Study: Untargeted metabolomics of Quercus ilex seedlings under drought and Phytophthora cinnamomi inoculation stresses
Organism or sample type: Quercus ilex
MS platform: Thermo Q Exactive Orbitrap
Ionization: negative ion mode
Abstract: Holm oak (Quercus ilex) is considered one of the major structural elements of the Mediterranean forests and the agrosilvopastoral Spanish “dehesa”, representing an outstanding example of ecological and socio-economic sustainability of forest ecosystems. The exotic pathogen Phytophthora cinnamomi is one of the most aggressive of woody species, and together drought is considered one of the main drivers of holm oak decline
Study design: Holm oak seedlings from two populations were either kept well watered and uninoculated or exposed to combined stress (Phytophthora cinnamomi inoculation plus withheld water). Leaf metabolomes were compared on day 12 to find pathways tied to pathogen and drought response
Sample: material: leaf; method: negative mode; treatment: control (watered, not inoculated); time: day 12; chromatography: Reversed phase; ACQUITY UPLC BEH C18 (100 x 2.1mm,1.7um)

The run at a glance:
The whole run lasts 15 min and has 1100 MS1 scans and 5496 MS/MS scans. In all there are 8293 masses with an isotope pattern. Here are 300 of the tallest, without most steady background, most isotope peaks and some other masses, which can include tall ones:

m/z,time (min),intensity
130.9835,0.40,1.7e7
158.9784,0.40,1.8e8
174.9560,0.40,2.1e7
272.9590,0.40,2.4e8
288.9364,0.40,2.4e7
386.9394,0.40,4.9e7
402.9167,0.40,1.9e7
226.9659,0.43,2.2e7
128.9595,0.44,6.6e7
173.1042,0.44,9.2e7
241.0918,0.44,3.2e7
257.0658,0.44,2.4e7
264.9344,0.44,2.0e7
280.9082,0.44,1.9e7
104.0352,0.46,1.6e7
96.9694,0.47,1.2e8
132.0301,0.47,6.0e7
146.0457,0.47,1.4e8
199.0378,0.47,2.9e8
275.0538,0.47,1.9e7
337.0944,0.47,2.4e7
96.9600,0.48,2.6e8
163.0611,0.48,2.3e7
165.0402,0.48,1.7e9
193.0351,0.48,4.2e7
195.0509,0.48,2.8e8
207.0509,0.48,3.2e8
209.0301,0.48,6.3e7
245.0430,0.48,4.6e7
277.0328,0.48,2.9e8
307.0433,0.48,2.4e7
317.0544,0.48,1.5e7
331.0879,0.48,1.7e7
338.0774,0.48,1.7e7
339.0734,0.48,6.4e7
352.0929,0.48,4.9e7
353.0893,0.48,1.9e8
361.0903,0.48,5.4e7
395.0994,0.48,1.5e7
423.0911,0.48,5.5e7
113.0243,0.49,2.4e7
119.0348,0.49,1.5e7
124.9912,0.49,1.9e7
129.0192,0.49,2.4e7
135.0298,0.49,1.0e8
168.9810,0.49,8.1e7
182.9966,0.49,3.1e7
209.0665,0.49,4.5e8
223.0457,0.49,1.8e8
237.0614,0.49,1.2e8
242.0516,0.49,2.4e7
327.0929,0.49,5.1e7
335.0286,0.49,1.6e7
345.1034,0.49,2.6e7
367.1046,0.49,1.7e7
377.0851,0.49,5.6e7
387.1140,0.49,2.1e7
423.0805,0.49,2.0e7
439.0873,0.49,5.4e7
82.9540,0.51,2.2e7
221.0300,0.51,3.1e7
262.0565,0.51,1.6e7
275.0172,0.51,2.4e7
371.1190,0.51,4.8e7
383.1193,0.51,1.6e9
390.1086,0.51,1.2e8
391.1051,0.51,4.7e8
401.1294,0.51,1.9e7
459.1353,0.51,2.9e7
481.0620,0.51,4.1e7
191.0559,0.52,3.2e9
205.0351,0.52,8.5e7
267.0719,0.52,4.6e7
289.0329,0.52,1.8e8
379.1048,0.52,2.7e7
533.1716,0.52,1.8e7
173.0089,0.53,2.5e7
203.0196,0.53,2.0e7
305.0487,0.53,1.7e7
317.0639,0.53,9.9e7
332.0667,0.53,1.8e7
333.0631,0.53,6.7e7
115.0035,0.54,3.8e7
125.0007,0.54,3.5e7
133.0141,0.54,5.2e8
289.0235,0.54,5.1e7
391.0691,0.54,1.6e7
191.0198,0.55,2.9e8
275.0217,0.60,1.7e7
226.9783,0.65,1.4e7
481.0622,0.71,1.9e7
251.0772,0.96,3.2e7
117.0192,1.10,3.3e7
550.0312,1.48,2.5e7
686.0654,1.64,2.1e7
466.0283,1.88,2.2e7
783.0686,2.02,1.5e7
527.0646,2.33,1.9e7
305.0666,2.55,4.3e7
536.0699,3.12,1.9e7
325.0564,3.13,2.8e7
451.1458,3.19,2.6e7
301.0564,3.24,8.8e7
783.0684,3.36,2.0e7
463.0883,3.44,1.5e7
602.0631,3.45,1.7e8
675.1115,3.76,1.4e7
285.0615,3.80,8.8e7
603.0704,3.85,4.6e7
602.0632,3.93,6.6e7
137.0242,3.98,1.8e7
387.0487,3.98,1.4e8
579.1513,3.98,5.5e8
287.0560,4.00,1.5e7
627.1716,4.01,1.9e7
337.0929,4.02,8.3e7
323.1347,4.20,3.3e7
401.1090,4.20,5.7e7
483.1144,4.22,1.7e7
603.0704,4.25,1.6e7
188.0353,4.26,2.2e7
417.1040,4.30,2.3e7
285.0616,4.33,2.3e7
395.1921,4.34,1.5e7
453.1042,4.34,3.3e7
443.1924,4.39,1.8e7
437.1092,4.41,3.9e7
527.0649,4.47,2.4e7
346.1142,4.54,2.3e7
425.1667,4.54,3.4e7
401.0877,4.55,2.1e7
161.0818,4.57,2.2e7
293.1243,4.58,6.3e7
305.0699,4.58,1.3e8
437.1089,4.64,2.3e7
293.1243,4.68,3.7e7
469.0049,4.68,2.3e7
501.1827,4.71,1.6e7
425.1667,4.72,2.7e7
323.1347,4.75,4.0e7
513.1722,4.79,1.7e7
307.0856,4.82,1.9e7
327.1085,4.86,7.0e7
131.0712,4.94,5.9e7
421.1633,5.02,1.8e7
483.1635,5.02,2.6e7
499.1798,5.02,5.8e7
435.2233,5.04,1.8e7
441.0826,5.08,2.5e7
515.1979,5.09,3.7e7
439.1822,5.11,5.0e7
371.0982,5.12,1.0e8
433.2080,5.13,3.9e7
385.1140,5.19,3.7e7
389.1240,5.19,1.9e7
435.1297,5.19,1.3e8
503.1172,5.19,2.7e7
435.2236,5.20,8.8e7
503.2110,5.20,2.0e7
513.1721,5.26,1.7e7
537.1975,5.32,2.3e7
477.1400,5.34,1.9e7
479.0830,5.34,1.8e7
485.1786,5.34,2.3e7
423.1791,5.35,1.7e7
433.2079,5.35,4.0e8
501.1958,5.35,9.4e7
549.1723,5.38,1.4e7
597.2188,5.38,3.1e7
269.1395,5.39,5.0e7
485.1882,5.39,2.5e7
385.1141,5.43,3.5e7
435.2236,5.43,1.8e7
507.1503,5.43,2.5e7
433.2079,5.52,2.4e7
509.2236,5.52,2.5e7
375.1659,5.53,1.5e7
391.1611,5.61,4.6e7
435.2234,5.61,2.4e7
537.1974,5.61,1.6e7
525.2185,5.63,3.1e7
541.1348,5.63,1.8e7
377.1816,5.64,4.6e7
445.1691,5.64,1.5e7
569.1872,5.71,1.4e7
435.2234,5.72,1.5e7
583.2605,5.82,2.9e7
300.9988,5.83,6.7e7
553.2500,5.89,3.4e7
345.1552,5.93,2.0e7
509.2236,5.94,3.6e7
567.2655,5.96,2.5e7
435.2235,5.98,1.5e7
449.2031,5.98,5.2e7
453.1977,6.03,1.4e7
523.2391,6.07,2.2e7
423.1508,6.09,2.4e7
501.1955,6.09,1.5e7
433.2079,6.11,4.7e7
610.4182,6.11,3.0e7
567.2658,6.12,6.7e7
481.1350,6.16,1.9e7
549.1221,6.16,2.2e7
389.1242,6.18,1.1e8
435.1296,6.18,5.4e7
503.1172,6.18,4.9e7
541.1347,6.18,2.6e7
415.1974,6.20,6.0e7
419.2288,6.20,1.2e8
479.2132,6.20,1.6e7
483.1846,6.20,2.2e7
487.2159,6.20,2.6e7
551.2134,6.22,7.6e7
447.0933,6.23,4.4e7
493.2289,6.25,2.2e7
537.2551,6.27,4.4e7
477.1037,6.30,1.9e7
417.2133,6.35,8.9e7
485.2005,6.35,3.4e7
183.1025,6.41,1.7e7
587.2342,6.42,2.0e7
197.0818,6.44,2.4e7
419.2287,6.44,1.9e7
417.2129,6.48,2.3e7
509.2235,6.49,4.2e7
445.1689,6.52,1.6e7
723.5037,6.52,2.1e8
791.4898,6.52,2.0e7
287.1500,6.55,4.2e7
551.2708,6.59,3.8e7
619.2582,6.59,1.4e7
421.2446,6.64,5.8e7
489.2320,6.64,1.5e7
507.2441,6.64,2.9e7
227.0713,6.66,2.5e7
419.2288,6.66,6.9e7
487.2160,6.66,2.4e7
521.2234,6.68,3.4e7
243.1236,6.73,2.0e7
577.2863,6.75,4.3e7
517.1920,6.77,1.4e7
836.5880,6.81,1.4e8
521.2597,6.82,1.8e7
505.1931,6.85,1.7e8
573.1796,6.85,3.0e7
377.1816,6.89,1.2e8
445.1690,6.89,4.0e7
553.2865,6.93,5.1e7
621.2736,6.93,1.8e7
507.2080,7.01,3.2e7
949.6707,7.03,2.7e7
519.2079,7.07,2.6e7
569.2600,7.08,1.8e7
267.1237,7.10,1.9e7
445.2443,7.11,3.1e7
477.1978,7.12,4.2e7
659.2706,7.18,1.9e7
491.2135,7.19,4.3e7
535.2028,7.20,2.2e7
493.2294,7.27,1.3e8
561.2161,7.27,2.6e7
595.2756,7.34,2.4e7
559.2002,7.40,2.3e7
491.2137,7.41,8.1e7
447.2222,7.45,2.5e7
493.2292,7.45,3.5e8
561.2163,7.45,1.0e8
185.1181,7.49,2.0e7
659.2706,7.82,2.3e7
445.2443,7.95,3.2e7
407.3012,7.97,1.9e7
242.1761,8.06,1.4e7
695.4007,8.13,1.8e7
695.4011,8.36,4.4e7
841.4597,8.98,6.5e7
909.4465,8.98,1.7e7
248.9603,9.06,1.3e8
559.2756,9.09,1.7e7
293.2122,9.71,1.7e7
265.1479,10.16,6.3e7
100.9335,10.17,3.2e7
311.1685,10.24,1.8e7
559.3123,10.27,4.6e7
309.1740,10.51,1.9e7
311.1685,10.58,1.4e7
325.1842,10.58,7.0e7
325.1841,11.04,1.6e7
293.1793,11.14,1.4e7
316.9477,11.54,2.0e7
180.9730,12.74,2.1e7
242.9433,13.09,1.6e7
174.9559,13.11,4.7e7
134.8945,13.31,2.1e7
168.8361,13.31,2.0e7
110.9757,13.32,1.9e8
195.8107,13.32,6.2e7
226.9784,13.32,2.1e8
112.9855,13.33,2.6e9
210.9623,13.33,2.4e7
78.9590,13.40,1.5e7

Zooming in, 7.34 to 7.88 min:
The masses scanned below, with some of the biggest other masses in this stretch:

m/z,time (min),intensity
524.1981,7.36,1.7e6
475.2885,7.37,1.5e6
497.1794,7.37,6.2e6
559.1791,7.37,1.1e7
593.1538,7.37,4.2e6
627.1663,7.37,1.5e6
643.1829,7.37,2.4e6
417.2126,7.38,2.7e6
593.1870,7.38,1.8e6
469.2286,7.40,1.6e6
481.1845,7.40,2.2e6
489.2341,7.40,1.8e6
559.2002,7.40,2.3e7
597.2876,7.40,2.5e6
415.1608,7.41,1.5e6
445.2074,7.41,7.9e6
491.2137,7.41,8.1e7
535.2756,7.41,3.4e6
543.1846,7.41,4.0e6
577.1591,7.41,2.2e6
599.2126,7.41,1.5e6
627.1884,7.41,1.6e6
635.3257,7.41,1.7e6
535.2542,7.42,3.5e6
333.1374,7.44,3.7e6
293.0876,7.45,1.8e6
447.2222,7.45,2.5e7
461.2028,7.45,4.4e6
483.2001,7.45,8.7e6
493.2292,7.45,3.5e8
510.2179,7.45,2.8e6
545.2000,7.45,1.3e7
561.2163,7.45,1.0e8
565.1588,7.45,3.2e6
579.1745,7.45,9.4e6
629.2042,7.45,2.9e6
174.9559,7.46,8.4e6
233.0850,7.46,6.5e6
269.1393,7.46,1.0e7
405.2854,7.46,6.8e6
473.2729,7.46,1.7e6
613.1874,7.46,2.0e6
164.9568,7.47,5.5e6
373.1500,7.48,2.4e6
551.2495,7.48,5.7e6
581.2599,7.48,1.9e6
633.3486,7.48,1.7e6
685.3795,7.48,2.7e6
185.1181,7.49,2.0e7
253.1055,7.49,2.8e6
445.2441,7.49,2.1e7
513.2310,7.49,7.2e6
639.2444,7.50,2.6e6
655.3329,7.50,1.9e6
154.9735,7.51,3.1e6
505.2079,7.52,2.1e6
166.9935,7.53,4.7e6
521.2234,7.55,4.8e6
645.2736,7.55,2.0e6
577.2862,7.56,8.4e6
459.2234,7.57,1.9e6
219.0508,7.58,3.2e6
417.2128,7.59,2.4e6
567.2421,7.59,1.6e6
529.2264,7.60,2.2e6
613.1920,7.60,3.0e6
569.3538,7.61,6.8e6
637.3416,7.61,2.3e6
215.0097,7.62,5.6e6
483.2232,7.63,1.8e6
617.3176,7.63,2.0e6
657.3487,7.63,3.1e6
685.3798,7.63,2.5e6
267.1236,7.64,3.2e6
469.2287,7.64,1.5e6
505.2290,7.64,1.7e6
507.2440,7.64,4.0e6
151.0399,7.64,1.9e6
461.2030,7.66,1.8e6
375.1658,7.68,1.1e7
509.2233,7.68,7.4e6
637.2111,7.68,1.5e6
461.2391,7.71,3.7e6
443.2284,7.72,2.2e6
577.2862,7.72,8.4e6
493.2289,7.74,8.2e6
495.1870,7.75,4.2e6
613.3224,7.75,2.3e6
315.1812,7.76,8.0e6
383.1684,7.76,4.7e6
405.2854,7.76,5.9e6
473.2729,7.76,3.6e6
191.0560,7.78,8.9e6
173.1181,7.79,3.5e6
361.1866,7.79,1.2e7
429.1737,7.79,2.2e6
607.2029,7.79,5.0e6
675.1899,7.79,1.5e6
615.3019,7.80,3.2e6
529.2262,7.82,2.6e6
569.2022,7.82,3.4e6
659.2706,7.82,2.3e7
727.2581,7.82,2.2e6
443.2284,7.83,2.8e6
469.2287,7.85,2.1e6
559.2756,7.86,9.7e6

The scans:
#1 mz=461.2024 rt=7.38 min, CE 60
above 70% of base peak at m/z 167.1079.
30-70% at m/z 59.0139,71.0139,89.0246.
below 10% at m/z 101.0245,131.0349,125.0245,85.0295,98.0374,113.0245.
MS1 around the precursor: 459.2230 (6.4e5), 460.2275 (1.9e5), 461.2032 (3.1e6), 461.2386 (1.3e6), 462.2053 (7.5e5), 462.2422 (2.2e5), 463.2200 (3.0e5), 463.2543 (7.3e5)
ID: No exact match. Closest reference: a known compound, CC(CCc1ccc(O)cc1)OC1OC(COC2OCC(O)(CO)C2O)C(O)C(O)C1O ([M-H]- 459.1872), shifted by +2.0157 (+H2). So [M-H]- of C21H34O11. The formula is firmer than the structure.
Assigned peaks: 167.1079 C10H15O2- | 131.0349 C5H7O4- | 125.0245 C6H5O3- | 113.0245 C5H5O3- | 101.0245 C4H5O3- | 89.0246 C3H5O3- | 85.0295 C4H5O2- | 71.0139 C3H3O2- | 59.0139 C2H3O2-

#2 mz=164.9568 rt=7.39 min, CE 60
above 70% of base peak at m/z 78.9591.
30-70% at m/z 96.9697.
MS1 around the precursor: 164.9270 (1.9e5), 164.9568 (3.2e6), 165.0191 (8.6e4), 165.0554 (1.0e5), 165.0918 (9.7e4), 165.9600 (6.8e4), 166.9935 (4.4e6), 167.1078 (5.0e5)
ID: [M+Na-2H]- of CH5O6P; best candidate, uncertain: dihydroxymethyl dihydrogen phosphate, O=P(O)(O)OC(O)O. This ion alone may not settle the call.
Assigned peaks: 96.9697 H2O4P- (CHNaO2 lost) | 78.9591 O3P- (CH3NaO3 lost)

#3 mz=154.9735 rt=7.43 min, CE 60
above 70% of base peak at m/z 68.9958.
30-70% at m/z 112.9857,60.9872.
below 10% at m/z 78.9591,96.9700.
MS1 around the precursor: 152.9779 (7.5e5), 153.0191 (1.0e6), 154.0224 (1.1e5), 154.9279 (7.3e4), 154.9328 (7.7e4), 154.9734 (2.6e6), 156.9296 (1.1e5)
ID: Likely inorganic or metal-containing ion.

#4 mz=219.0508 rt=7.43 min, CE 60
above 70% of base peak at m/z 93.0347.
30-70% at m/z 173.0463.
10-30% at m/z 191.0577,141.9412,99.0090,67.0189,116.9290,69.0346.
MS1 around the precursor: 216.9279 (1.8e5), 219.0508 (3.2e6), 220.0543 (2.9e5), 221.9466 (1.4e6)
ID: The ion is C8H11O7-.
Assigned peaks: 173.0463 C7H9O5- (CH2O2 lost) | 99.0090 C4H3O3- (C4H8O4 lost) | 93.0347 C6H5O- (C2H6O6 lost) | 69.0346 C4H5O- (C4H6O6 lost) | 67.0189 C4H3O- (C4H8O6 lost)

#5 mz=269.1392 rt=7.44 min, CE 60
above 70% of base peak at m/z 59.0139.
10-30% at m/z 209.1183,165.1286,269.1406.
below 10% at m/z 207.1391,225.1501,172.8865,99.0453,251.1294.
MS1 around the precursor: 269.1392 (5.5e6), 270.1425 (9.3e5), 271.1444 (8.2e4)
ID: The ion is C14H21O5-.
Assigned peaks: 269.1406 precursor | 225.1501 C13H21O3- (CO2 lost) | 209.1183 C12H17O3- (C2H4O2 lost) | 207.1391 C13H19O2- (CH2O3 lost) | 165.1286 C11H17O- (C3H4O4 lost) | 59.0139 C2H3O2-

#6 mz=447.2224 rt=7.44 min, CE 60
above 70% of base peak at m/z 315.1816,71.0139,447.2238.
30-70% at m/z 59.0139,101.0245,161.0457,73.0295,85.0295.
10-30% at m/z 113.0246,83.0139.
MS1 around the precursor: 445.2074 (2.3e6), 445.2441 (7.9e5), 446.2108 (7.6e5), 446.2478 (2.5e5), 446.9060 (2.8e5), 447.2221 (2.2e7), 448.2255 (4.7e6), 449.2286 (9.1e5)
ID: The ion is C21H35O10-.
Assigned peaks: 447.2238 precursor | 315.1816 C16H27O6- (C5H8O4 lost) | 161.0457 C6H9O5- | 113.0246 C5H5O3- | 101.0245 C4H5O3- | 85.0295 C4H5O2- | 83.0139 C4H3O2- | 73.0295 C3H5O2- | 71.0139 C3H3O2- | 59.0139 C2H3O2-

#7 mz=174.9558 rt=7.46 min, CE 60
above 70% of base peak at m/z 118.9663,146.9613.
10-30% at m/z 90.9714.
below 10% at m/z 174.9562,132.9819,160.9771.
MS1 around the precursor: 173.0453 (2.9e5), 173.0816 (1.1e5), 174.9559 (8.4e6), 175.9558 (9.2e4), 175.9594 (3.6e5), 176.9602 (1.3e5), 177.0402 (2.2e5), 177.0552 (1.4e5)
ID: Probably not a sample metabolite as such: calcium adduct ion, CaC3H3O6-.

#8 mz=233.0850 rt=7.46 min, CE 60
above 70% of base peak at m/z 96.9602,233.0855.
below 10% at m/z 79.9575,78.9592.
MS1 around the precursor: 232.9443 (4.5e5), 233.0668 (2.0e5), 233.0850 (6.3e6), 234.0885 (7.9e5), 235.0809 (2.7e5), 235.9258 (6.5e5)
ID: Ion C10H17O4S-, likely [M-H]- of C10H18O4S; structure open.
Assigned peaks: 233.0855 precursor | 96.9602 HO4S- (C10H16 lost)

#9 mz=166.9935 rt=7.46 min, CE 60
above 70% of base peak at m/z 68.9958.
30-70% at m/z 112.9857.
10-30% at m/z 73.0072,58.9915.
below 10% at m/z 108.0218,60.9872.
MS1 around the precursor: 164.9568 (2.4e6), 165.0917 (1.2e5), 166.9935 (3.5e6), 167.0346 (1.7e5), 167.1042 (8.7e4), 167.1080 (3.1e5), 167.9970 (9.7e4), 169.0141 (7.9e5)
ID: Likely Hexafluoro-2-propanol, OC(C(F)(F)F)C(F)(F)F (C3H2F6O, [M-H]-).
Structure candidates for C3H2F6O [M-H]-, most likely first: 72% Hexafluoro-2-propanol, OC(C(F)(F)F)C(F)(F)F | 28% something else
Assigned peaks: 68.9958 CF3- (C2HF3O lost)

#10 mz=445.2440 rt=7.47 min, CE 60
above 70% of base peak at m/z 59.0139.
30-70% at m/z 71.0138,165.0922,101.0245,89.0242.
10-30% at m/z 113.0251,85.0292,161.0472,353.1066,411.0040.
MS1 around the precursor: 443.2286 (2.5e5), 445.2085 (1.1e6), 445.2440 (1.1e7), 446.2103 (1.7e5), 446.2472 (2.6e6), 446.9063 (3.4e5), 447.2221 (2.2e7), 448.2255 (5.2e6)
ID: The ion is C22H37O9-.
Assigned peaks: 165.0922 C10H13O2- | 113.0251 C5H5O3- | 101.0245 C4H5O3- | 89.0242 C3H5O3- | 85.0292 C4H5O2- | 71.0138 C3H3O2- | 59.0139 C2H3O2-

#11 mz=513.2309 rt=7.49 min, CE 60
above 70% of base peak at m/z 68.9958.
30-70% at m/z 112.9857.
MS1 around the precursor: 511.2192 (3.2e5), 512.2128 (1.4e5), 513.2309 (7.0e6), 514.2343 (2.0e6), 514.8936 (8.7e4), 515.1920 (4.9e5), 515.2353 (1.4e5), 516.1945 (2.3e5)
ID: The ion is C23H38NaO11-. This ion alone may not settle the call.
Assigned peaks: 112.9857 C2H2NaO4- | 68.9958 CH2NaO2-

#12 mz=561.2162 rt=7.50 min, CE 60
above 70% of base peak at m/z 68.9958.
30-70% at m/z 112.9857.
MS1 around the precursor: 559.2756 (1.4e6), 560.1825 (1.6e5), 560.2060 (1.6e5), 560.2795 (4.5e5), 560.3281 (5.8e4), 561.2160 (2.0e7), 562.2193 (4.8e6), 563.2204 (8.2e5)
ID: Appears at about the same time as scan 6, and together they fit one molecule, C21H36O10, as [M-H]- there and [M+CF3COO]- here. Without that clue: The ion is C23H38NaO14-. This ion alone may not settle the call.
Assigned peaks: 112.9857 C2H2NaO4- | 68.9958 CH2NaO2-

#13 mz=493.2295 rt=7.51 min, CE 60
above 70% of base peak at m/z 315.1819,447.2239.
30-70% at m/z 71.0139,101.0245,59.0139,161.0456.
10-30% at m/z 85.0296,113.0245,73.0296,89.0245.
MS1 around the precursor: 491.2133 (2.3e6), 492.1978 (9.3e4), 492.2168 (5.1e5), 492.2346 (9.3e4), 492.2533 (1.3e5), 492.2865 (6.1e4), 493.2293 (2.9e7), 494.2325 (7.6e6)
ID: Comes out with scan 6, and the two masses fit one molecule, C21H36O10, as [M-H]- there and [M+HCOO]- here. The ion is then C22H37O12-.
Assigned peaks: 447.2239 C21H35O10- (CH2O2 lost) | 315.1819 C16H27O6- (C6H10O6 lost) | 161.0456 C6H9O5- | 113.0245 C5H5O3- | 101.0245 C4H5O3- | 89.0245 C3H5O3- | 85.0296 C4H5O2- | 73.0296 C3H5O2- | 71.0139 C3H3O2- | 59.0139 C2H3O2-

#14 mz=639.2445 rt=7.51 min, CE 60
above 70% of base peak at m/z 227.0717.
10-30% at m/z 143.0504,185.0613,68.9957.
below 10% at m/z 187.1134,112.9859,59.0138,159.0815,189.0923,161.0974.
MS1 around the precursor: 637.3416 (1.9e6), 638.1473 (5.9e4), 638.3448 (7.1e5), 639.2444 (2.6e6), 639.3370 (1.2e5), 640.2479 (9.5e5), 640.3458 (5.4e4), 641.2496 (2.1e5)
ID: Tentative composition C34H39O12-.
Assigned peaks: 227.0717 C14H11O3- | 189.0923 C12H13O2- | 187.1134 C13H15O- | 185.0613 C12H9O2- | 161.0974 C11H13O- | 159.0815 C11H11O- | 143.0504 C10H7O- | 59.0138 C2H3O2-

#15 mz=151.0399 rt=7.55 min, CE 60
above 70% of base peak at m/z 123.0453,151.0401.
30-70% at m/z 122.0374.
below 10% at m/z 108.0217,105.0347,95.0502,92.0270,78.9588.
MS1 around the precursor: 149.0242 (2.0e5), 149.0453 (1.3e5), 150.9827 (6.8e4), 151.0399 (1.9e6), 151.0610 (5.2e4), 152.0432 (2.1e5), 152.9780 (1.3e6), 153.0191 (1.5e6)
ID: The ion is C8H7O3-.
Assigned peaks: 151.0401 precursor | 123.0453 C7H7O2- (CO lost) | 122.0374 C7H6O2-• | 105.0347 C7H5O- (CH2O2 lost) | 95.0502 C6H7O- (C2O2 lost)

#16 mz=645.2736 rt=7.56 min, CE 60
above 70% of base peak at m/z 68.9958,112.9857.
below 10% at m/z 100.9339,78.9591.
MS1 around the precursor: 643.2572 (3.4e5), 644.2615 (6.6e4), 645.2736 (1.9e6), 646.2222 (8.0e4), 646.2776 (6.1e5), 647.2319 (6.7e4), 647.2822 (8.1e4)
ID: Tentative composition C28H46NaO15-. This ion alone may not settle the call.
Assigned peaks: 112.9857 C2H2NaO4- | 68.9958 CH2NaO2-

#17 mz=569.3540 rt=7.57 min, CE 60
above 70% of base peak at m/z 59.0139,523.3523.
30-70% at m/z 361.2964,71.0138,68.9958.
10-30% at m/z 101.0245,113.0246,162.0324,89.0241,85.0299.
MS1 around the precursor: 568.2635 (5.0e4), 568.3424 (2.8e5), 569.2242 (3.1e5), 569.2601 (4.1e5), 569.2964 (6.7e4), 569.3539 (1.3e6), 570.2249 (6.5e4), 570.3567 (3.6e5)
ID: The ion is C27H53O12-.
Assigned peaks: 361.2964 C20H41O5- | 162.0324 C9H6O3-• | 113.0246 C5H5O3- | 101.0245 C4H5O3- | 89.0241 C3H5O3- | 85.0299 C4H5O2- | 71.0138 C3H3O2- | 59.0139 C2H3O2-

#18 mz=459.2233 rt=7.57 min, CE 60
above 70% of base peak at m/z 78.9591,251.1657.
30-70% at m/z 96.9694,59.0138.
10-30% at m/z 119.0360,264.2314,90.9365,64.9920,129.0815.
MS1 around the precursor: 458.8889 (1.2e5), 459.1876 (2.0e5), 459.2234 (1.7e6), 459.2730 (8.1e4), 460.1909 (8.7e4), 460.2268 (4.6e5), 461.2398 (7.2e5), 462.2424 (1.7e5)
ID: Tentative composition C22H35O10-. Much of the strong signal is not assigned to this ion.

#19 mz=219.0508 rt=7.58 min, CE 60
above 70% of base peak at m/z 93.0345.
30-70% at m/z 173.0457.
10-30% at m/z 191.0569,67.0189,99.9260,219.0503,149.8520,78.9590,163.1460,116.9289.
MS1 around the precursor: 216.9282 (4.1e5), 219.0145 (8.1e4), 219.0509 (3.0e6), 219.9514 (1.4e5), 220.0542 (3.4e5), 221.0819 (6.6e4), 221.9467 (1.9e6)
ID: The ion is C8H11O7-.
Assigned peaks: 219.0503 precursor | 191.0569 C7H11O6- (CO lost) | 173.0457 C7H9O5- (CH2O2 lost) | 93.0345 C6H5O- (C2H6O6 lost) | 67.0189 C4H3O- (C4H8O6 lost)

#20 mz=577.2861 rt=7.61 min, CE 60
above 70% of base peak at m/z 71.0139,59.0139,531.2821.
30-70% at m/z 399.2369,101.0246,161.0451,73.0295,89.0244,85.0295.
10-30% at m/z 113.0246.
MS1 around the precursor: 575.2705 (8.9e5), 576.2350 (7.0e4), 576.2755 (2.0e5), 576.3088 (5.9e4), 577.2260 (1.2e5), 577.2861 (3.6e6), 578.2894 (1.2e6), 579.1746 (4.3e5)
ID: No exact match. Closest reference: a known compound, CC12CCC(C(OC3OC(COC4OCC(O)(CO)C4O)C(O)C(O)C3O)C1)C(C)(C)O2 ([M+HCOO]- 509.2240), shifted by +68.0626 (+C5H8). That gives C26H44O11 ([M+HCOO]-). The link is tentative.
Assigned peaks: 531.2821 C26H43O11- (CH2O2 lost) | 161.0451 C6H9O5- | 113.0246 C5H5O3- | 101.0246 C4H5O3- | 89.0244 C3H5O3- | 85.0295 C4H5O2- | 73.0295 C3H5O2- | 71.0139 C3H3O2- | 59.0139 C2H3O2-

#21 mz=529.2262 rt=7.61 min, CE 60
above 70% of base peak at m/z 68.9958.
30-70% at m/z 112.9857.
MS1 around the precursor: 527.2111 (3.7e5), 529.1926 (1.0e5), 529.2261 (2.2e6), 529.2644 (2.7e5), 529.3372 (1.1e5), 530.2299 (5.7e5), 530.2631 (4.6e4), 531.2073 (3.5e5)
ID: The ion is C23H38NaO12-. This ion alone may not settle the call.
Assigned peaks: 112.9857 C2H2NaO4- | 68.9958 CH2NaO2-

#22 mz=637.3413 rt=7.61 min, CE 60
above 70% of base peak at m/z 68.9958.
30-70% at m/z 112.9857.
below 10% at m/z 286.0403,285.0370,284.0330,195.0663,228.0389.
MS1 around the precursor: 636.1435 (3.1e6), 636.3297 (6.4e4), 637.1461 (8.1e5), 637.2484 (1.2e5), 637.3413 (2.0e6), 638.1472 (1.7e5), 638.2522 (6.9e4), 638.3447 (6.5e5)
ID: Tentative composition C28H54NaO14-. This ion alone may not settle the call.
Assigned peaks: 112.9857 C2H2NaO4- | 68.9958 CH2NaO2-

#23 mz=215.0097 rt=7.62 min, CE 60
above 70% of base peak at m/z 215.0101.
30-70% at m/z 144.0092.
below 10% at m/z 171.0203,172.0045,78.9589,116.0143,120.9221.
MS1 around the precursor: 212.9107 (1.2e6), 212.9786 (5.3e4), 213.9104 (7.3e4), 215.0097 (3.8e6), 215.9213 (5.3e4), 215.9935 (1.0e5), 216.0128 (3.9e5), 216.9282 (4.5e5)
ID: Ion C10H3N2O4-, likely [M-H]- of C10H4N2O4; structure open.
Structure candidates for C10H4N2O4 [M-H]-, most likely first: 49% pyrrolo[3,4-f]isoindole-1,3,5,7-tetrone, O=c1[nH]c(=O)c2cc3c(=O)[nH]c(=O)c3cc12 | 11% pyrrolo[3,4-e]isoindole-1,3,6,8-tetrone, O=c1[nH]c(=O)c2c1ccc1c(=O)[nH]c(=O)c12 | 4% 3,5-diiminofuro[3,4-f][2]benzofuran-1,7-dione, N=c1oc(=O)c2cc3c(=O)oc(=N)c3cc12 | 36% something else

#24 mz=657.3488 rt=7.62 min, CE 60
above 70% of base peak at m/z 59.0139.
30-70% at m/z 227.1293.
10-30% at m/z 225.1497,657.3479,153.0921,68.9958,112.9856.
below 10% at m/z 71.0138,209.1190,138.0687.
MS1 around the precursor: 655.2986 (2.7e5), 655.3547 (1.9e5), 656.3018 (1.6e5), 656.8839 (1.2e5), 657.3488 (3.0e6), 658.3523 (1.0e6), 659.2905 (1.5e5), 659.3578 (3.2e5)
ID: Tentative composition C33H53O13-.
Assigned peaks: 657.3479 precursor | 227.1293 C12H19O4- | 225.1497 C13H21O3- | 209.1190 C12H17O3- | 153.0921 C9H13O2- | 71.0138 C3H3O2- | 59.0139 C2H3O2-

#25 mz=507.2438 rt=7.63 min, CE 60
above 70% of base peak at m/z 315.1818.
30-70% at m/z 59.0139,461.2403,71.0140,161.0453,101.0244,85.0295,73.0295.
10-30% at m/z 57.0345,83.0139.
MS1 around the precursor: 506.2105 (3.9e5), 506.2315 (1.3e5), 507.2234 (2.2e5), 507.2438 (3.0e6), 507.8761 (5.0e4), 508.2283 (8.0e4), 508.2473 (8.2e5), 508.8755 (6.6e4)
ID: The ion is C23H39O12-.
Assigned peaks: 461.2403 C22H37O10- (CH2O2 lost) | 315.1818 C16H27O6- (C7H12O6 lost) | 161.0453 C6H9O5- | 101.0244 C4H5O3- | 85.0295 C4H5O2- | 83.0139 C4H3O2- | 73.0295 C3H5O2- | 71.0140 C3H3O2- | 59.0139 C2H3O2- | 57.0345 C3H5O-

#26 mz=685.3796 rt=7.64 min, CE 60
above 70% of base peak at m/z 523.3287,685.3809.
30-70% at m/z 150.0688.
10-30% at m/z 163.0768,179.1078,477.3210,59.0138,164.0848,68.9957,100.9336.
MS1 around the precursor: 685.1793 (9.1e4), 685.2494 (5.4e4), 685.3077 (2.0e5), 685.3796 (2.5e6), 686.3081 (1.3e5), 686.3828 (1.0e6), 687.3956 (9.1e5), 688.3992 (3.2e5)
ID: Tentative composition C35H57O13-.
Assigned peaks: 685.3809 precursor | 523.3287 C29H47O8- (C6H10O5 lost) | 179.1078 C11H15O2- | 164.0848 C10H12O2-• | 163.0768 C10H11O2- | 150.0688 C9H10O2-• | 59.0138 C2H3O2-

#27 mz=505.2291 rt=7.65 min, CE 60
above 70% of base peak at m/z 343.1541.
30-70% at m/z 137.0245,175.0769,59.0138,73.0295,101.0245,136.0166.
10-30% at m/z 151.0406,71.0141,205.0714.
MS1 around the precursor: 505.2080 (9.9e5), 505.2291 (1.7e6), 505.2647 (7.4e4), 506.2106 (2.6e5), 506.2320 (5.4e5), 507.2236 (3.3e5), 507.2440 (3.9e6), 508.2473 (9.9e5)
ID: Tentative composition C23H37O12-.
Assigned peaks: 205.0714 C8H13O6- | 175.0769 C11H11O2- | 151.0406 C8H7O3- | 137.0245 C7H5O3- | 136.0166 C7H4O3-• | 101.0245 C4H5O3- | 73.0295 C3H5O2- | 71.0141 C3H3O2- | 59.0138 C2H3O2-

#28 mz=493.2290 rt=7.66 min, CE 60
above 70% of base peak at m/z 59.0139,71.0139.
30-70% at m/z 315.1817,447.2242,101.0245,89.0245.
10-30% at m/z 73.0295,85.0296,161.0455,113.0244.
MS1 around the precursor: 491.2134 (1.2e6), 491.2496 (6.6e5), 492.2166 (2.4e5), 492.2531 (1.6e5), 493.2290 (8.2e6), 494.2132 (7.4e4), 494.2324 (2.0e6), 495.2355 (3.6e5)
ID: The ion is C22H37O12-. Likely class: Prenol lipids.
Assigned peaks: 447.2242 C21H35O10- (CH2O2 lost) | 315.1817 C16H27O6- (C6H10O6 lost) | 161.0455 C6H9O5- | 113.0244 C5H5O3- | 101.0245 C4H5O3- | 89.0245 C3H5O3- | 85.0296 C4H5O2- | 73.0295 C3H5O2- | 71.0139 C3H3O2- | 59.0139 C2H3O2-

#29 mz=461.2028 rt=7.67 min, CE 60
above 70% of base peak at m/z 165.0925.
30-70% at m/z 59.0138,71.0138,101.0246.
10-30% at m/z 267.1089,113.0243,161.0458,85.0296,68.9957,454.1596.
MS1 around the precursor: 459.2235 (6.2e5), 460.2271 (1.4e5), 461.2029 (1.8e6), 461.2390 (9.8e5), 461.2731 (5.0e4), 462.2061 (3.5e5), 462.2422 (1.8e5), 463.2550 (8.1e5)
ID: The ion is C21H33O11-.
Assigned peaks: 267.1089 C10H19O8- (C11H14O3 lost) | 165.0925 C10H13O2- | 161.0458 C6H9O5- | 113.0243 C5H5O3- | 101.0246 C4H5O3- | 85.0296 C4H5O2- | 71.0138 C3H3O2- | 59.0138 C2H3O2-

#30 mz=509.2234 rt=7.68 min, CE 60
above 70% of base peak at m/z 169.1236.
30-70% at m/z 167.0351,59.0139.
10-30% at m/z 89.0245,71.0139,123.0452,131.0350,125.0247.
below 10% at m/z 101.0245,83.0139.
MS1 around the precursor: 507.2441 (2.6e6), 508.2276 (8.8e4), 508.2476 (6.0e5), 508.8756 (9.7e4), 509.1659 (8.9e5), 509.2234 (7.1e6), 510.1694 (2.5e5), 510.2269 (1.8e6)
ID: The ion is C22H37O13-.
Assigned peaks: 169.1236 C10H17O2- | 167.0351 C8H7O4- | 131.0350 C5H7O4- | 125.0247 C6H5O3- | 123.0452 C7H7O2- | 101.0245 C4H5O3- | 89.0245 C3H5O3- | 83.0139 C4H3O2- | 71.0139 C3H3O2- | 59.0139 C2H3O2-

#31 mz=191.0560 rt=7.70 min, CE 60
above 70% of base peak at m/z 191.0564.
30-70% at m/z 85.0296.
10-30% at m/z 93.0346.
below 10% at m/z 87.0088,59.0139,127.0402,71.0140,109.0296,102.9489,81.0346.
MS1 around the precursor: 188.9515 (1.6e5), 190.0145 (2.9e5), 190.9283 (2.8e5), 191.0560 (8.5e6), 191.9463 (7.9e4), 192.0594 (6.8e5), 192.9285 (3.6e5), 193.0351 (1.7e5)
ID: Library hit: Quinic acid; C7H12O6; [M-H]-; O=C(O)C1(O)CC(O)C(O)C(O)C1.
Assigned peaks: 191.0564 precursor | 127.0402 C6H7O3- (CH2O2 + H2O lost) | 109.0296 C6H5O2- | 93.0346 C6H5O- | 87.0088 C3H3O3- (C4H8O3 lost) | 85.0296 C4H5O2- (C3H6O4 lost) | 81.0346 C5H5O- (C2H6O5 lost) | 71.0140 C3H3O2- (C4H8O4 lost) | 59.0139 C2H3O2- acetate or sugar cross-ring ion

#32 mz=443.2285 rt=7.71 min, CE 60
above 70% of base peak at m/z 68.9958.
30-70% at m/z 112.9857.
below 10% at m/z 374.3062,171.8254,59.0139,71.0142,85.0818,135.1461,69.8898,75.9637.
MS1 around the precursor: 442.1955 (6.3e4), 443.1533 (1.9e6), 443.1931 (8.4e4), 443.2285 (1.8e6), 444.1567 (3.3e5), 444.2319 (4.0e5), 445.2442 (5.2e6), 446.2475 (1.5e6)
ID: Tentative composition C22H35O9-. This ion alone may not settle the call. Much of the strong signal is not assigned to this ion. The spectrum may be mixed.

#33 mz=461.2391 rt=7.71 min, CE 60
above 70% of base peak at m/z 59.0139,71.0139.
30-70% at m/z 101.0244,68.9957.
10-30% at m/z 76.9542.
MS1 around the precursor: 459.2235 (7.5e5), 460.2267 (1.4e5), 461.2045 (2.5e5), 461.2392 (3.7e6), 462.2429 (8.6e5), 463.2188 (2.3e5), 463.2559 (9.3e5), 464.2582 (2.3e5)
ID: The ion is C22H37O10-.
Assigned peaks: 101.0244 C4H5O3- | 71.0139 C3H3O2- | 59.0139 C2H3O2-

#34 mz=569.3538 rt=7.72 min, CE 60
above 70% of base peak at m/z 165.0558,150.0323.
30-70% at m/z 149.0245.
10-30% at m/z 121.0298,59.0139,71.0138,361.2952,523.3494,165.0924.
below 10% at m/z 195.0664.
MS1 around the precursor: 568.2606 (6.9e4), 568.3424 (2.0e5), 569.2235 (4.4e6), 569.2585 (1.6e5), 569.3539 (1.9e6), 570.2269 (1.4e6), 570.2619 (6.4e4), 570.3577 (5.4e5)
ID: The ion is C27H53O12-.
Assigned peaks: 523.3494 C26H51O10- (CH2O2 lost) | 361.2952 C20H41O5- | 195.0664 C10H11O4- | 165.0924 C10H13O2- | 165.0558 C9H9O3- | 150.0323 C8H6O3-• | 149.0245 C8H5O3- | 121.0298 C7H5O2- | 71.0138 C3H3O2- | 59.0139 C2H3O2-

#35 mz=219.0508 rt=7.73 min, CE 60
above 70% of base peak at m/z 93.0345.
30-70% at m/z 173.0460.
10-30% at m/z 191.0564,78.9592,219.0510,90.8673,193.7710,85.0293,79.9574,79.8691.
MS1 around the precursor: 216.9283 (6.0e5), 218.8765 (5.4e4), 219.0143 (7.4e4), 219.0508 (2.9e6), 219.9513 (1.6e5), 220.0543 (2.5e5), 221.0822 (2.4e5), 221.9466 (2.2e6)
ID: The ion is C8H11O7-.
Assigned peaks: 219.0510 precursor | 191.0564 C7H11O6- (CO lost) | 173.0460 C7H9O5- (CH2O2 lost) | 93.0345 C6H5O- (C2H6O6 lost) | 85.0293 C4H5O2- (C4H6O5 lost)

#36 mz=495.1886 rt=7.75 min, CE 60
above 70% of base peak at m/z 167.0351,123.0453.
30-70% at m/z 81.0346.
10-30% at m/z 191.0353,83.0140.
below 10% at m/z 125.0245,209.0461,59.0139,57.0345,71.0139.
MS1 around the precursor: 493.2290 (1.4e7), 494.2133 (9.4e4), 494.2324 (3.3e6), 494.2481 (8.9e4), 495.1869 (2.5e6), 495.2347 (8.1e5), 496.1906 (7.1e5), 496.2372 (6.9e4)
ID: Ion C24H31O11-, likely [M-H]- of C24H32O11; structure open.
Structure candidates for C24H32O11 [M-H]-, most likely first: 16% CC(=O)c1c(O)cc(OC2OC(COC(=O)C3=CCC(C(C)(C)O)CC3)C(O)C(O)C2O)cc1O (in silico) | 84% something else
Assigned peaks: 209.0461 C10H9O5- | 191.0353 C10H7O4- | 167.0351 C8H7O4- | 125.0245 C6H5O3- | 123.0453 C7H7O2- | 83.0140 C4H3O2- | 81.0346 C5H5O- | 59.0139 C2H3O2-

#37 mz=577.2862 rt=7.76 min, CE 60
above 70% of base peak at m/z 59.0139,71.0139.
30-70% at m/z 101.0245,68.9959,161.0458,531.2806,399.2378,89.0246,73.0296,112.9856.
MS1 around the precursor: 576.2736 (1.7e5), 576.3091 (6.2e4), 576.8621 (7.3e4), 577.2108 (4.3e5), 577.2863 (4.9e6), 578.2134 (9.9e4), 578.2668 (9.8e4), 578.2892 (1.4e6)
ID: The ion is C27H45O13-.
Assigned peaks: 531.2806 C26H43O11- (CH2O2 lost) | 161.0458 C6H9O5- | 101.0245 C4H5O3- | 89.0246 C3H5O3- | 73.0296 C3H5O2- | 71.0139 C3H3O2- | 59.0139 C2H3O2-

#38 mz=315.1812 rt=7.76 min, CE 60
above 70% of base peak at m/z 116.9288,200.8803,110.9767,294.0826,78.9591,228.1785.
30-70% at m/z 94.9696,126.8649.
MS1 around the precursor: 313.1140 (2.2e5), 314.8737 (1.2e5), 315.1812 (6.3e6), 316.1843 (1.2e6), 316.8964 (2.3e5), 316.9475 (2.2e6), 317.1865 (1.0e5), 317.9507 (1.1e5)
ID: Tentative composition C16H27O6-. Much of the strong signal is not assigned to this ion.

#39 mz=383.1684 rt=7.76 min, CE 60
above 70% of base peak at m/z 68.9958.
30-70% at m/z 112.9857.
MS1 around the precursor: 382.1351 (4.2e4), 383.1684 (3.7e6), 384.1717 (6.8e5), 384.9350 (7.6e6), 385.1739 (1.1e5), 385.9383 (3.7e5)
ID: Ion C17H26F3O6-, likely [M+CF3COO]- of C15H26O4; structure open. This ion alone may not settle the call.
Assigned peaks: 112.9857 C2F3O2- | 68.9958 CF3-

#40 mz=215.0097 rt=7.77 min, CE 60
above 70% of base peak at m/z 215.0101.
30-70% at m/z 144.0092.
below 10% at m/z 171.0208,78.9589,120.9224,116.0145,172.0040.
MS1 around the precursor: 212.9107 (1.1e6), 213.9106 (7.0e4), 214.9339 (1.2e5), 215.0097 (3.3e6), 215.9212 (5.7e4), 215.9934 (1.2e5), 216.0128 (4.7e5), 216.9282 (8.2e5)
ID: Ion C10H3N2O4-, likely [M-H]- of C10H4N2O4; structure open.
Structure candidates for C10H4N2O4 [M-H]-, most likely first: 49% pyrrolo[3,4-f]isoindole-1,3,5,7-tetrone, O=c1[nH]c(=O)c2cc3c(=O)[nH]c(=O)c3cc12 | 11% pyrrolo[3,4-e]isoindole-1,3,6,8-tetrone, O=c1[nH]c(=O)c2c1ccc1c(=O)[nH]c(=O)c12 | 4% 3,5-diiminofuro[3,4-f][2]benzofuran-1,7-dione, N=c1oc(=O)c2cc3c(=O)oc(=N)c3cc12 | 36% something else

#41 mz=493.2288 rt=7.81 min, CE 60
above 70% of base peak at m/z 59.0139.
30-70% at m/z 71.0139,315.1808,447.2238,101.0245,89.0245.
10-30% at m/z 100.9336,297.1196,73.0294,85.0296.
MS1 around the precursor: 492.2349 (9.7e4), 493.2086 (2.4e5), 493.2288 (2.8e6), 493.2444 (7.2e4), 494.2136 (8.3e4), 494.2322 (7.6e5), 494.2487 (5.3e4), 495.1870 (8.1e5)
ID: The ion is C22H37O12-.
Assigned peaks: 447.2238 C21H35O10- (CH2O2 lost) | 315.1808 C16H27O6- (C6H10O6 lost) | 297.1196 C11H21O9- (C11H16O3 lost) | 101.0245 C4H5O3- | 89.0245 C3H5O3- | 85.0296 C4H5O2- | 73.0294 C3H5O2- | 71.0139 C3H3O2- | 59.0139 C2H3O2-

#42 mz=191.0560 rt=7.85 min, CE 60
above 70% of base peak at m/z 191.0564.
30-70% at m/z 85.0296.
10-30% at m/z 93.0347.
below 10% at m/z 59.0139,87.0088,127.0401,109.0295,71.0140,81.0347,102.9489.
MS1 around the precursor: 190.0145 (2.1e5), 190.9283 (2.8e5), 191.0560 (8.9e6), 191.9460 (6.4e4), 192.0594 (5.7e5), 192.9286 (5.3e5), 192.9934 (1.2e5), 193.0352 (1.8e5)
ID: Level 2: Quinic acid | C7H12O6 | [M-H]- | O=C(O)C1(O)CC(O)C(O)C(O)C1.
Assigned peaks: 191.0564 precursor | 127.0401 C6H7O3- (CH2O2 + H2O lost) | 109.0295 C6H5O2- | 93.0347 C6H5O- | 87.0088 C3H3O3- (C4H8O3 lost) | 85.0296 C4H5O2- (C3H6O4 lost) | 81.0347 C5H5O- (C2H6O5 lost) | 71.0140 C3H3O2- (C4H8O4 lost) | 59.0139 C2H3O2- acetate or sugar cross-ring ion

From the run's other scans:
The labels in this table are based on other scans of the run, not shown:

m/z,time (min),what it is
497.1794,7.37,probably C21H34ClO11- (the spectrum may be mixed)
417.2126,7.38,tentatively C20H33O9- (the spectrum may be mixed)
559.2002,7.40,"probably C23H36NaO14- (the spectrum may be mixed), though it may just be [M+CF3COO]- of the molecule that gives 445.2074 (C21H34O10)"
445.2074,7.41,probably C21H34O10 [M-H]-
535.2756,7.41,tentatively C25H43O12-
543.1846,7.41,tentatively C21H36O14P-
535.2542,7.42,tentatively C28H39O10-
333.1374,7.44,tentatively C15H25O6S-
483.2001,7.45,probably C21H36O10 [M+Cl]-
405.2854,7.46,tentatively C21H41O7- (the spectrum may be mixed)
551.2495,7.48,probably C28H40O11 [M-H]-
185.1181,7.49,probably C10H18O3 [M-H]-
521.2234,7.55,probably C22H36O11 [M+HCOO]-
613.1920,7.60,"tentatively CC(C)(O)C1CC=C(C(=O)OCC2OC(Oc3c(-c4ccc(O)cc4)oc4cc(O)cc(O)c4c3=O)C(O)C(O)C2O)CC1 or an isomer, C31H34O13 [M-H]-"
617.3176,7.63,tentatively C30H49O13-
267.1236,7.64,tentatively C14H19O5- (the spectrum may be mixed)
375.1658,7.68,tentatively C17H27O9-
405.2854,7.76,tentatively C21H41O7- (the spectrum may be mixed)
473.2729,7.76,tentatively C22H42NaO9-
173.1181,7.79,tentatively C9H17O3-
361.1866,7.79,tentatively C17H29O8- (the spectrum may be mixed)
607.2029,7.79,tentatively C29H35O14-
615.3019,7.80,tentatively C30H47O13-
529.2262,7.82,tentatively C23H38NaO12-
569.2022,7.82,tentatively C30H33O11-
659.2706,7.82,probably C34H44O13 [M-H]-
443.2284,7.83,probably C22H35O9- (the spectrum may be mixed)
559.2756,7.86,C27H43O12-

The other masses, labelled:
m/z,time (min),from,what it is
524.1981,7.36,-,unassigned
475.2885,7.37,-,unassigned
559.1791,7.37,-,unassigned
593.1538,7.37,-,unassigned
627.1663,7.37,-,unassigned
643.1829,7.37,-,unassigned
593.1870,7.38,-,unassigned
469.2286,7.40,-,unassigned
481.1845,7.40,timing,probably [M+Cl]- of the molecule that gives 445.2074 (C21H34O10)
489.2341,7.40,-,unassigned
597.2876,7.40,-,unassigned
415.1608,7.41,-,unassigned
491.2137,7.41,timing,probably [M+HCOO]- of the molecule that gives 445.2074 (C21H34O10)
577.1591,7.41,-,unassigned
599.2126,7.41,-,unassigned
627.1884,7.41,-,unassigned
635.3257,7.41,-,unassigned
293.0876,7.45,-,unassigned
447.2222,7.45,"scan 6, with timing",probably [M-H]- of the molecule that gives 483.2001 (C21H36O10)
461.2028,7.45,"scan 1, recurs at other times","probably C21H34O11 [M-H]- (perhaps background, or a peak's tail)"
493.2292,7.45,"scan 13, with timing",probably [M+HCOO]- of the molecule that gives 483.2001 (C21H36O10)
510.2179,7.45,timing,probably [M+NO3]- of the molecule that gives 483.2001 (C21H36O10)
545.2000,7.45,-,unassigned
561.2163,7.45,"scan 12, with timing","probably C23H38NaO14-, though it may just be [M+CF3COO]- of the molecule that gives 483.2001 (C21H36O10)"
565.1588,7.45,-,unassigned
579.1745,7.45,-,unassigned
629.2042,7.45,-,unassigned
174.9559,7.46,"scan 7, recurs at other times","probably a calcium adduct ion (perhaps background, or a peak's tail)"
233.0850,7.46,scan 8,probably C10H18O4S [M-H]-
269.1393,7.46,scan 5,C14H21O5-
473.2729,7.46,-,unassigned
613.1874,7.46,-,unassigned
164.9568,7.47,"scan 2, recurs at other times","tentatively dihydroxymethyl dihydrogen phosphate, CH5O6P [M+Na-2H]- (perhaps background, or a peak's tail)"
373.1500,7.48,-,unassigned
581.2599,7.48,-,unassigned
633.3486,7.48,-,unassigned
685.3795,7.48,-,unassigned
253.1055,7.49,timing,probably [M-H+HCOONa]- of the molecule that gives 185.1181 (C10H18O3)
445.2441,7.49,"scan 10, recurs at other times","C22H37O9- (perhaps background, or a peak's tail)"
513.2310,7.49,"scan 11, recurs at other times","probably C23H38NaO11- (perhaps background, or a peak's tail)"
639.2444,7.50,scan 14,tentatively C34H39O12-
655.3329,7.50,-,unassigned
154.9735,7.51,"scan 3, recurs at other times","probably an inorganic or metal-containing ion (perhaps background, or a peak's tail)"
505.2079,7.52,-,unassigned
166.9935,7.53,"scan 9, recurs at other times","likely Hexafluoro-2-propanol, C3H2F6O [M-H]- (perhaps background, or a peak's tail)"
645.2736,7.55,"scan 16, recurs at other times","tentatively C28H46NaO15- (perhaps background, or a peak's tail)"
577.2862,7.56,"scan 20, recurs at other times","probably C26H44O11 [M+HCOO]- (perhaps background, or a peak's tail)"
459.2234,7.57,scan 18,tentatively C22H35O10- (the spectrum may be mixed)
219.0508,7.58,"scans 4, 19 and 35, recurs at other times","C8H11O7- (perhaps background, or a peak's tail)"
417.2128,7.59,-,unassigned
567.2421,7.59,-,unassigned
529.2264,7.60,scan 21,probably C23H38NaO12-
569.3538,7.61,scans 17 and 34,C27H53O12-
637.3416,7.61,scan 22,tentatively C28H54NaO14-
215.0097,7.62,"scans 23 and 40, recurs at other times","probably C10H4N2O4 [M-H]- (perhaps background, or a peak's tail)"
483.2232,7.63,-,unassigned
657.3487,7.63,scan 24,tentatively C33H53O13-
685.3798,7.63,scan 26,tentatively C35H57O13-
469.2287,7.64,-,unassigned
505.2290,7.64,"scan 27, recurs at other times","tentatively C23H37O12- (perhaps background, or a peak's tail)"
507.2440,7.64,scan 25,C23H39O12-
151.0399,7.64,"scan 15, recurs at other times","C8H7O3- (perhaps background, or a peak's tail)"
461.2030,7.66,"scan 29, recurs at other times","C21H33O11- (perhaps background, or a peak's tail)"
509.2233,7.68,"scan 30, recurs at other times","C22H37O13- (perhaps background, or a peak's tail)"
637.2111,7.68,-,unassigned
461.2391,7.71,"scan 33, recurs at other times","C22H37O10- (perhaps background, or a peak's tail)"
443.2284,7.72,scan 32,tentatively C22H35O9- (the spectrum may be mixed)
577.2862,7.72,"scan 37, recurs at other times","C27H45O13- (perhaps background, or a peak's tail)"
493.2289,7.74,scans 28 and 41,C22H37O12-
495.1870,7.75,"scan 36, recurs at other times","probably C24H32O11 [M-H]- (perhaps background, or a peak's tail)"
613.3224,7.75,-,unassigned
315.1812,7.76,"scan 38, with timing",probably [M+HCOO]- of the molecule that gives 383.1684 (C15H26O4)
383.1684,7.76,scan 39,probably C15H26O4 [M+CF3COO]-
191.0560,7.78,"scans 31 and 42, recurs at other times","putatively Quinic acid, C7H12O6 [M-H]- (perhaps background, or a peak's tail)"
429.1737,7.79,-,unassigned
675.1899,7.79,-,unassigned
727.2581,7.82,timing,probably [M-H+HCOONa]- of the molecule that gives 659.2706 (C34H44O13)
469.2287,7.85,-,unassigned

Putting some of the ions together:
- At 7.41 min, 3 masses probably come from one molecule, C21H34O10: 445.2074 [M-H]-, 491.2137 [M+HCOO]- and 481.1845 [M+Cl]-.
- At 7.45 min, 4 masses probably come from one molecule, C21H36O10: 483.2001 [M+Cl]-, 447.2222 [M-H]-, 493.2292 [M+HCOO]- and 510.2179 [M+NO3]-.
- At 7.49 min, 2 masses probably come from one molecule, C10H18O3: 185.1181 [M-H]- and 253.1055 [M-H+HCOONa]-.
- At 7.76 min, 2 masses probably come from one molecule, C15H26O4: 383.1684 [M+CF3COO]- and 315.1812 [M+HCOO]-.
- At 7.82 min, 2 masses probably come from one molecule, C34H44O13: 659.2706 [M-H]- and 727.2581 [M-H+HCOONa]-.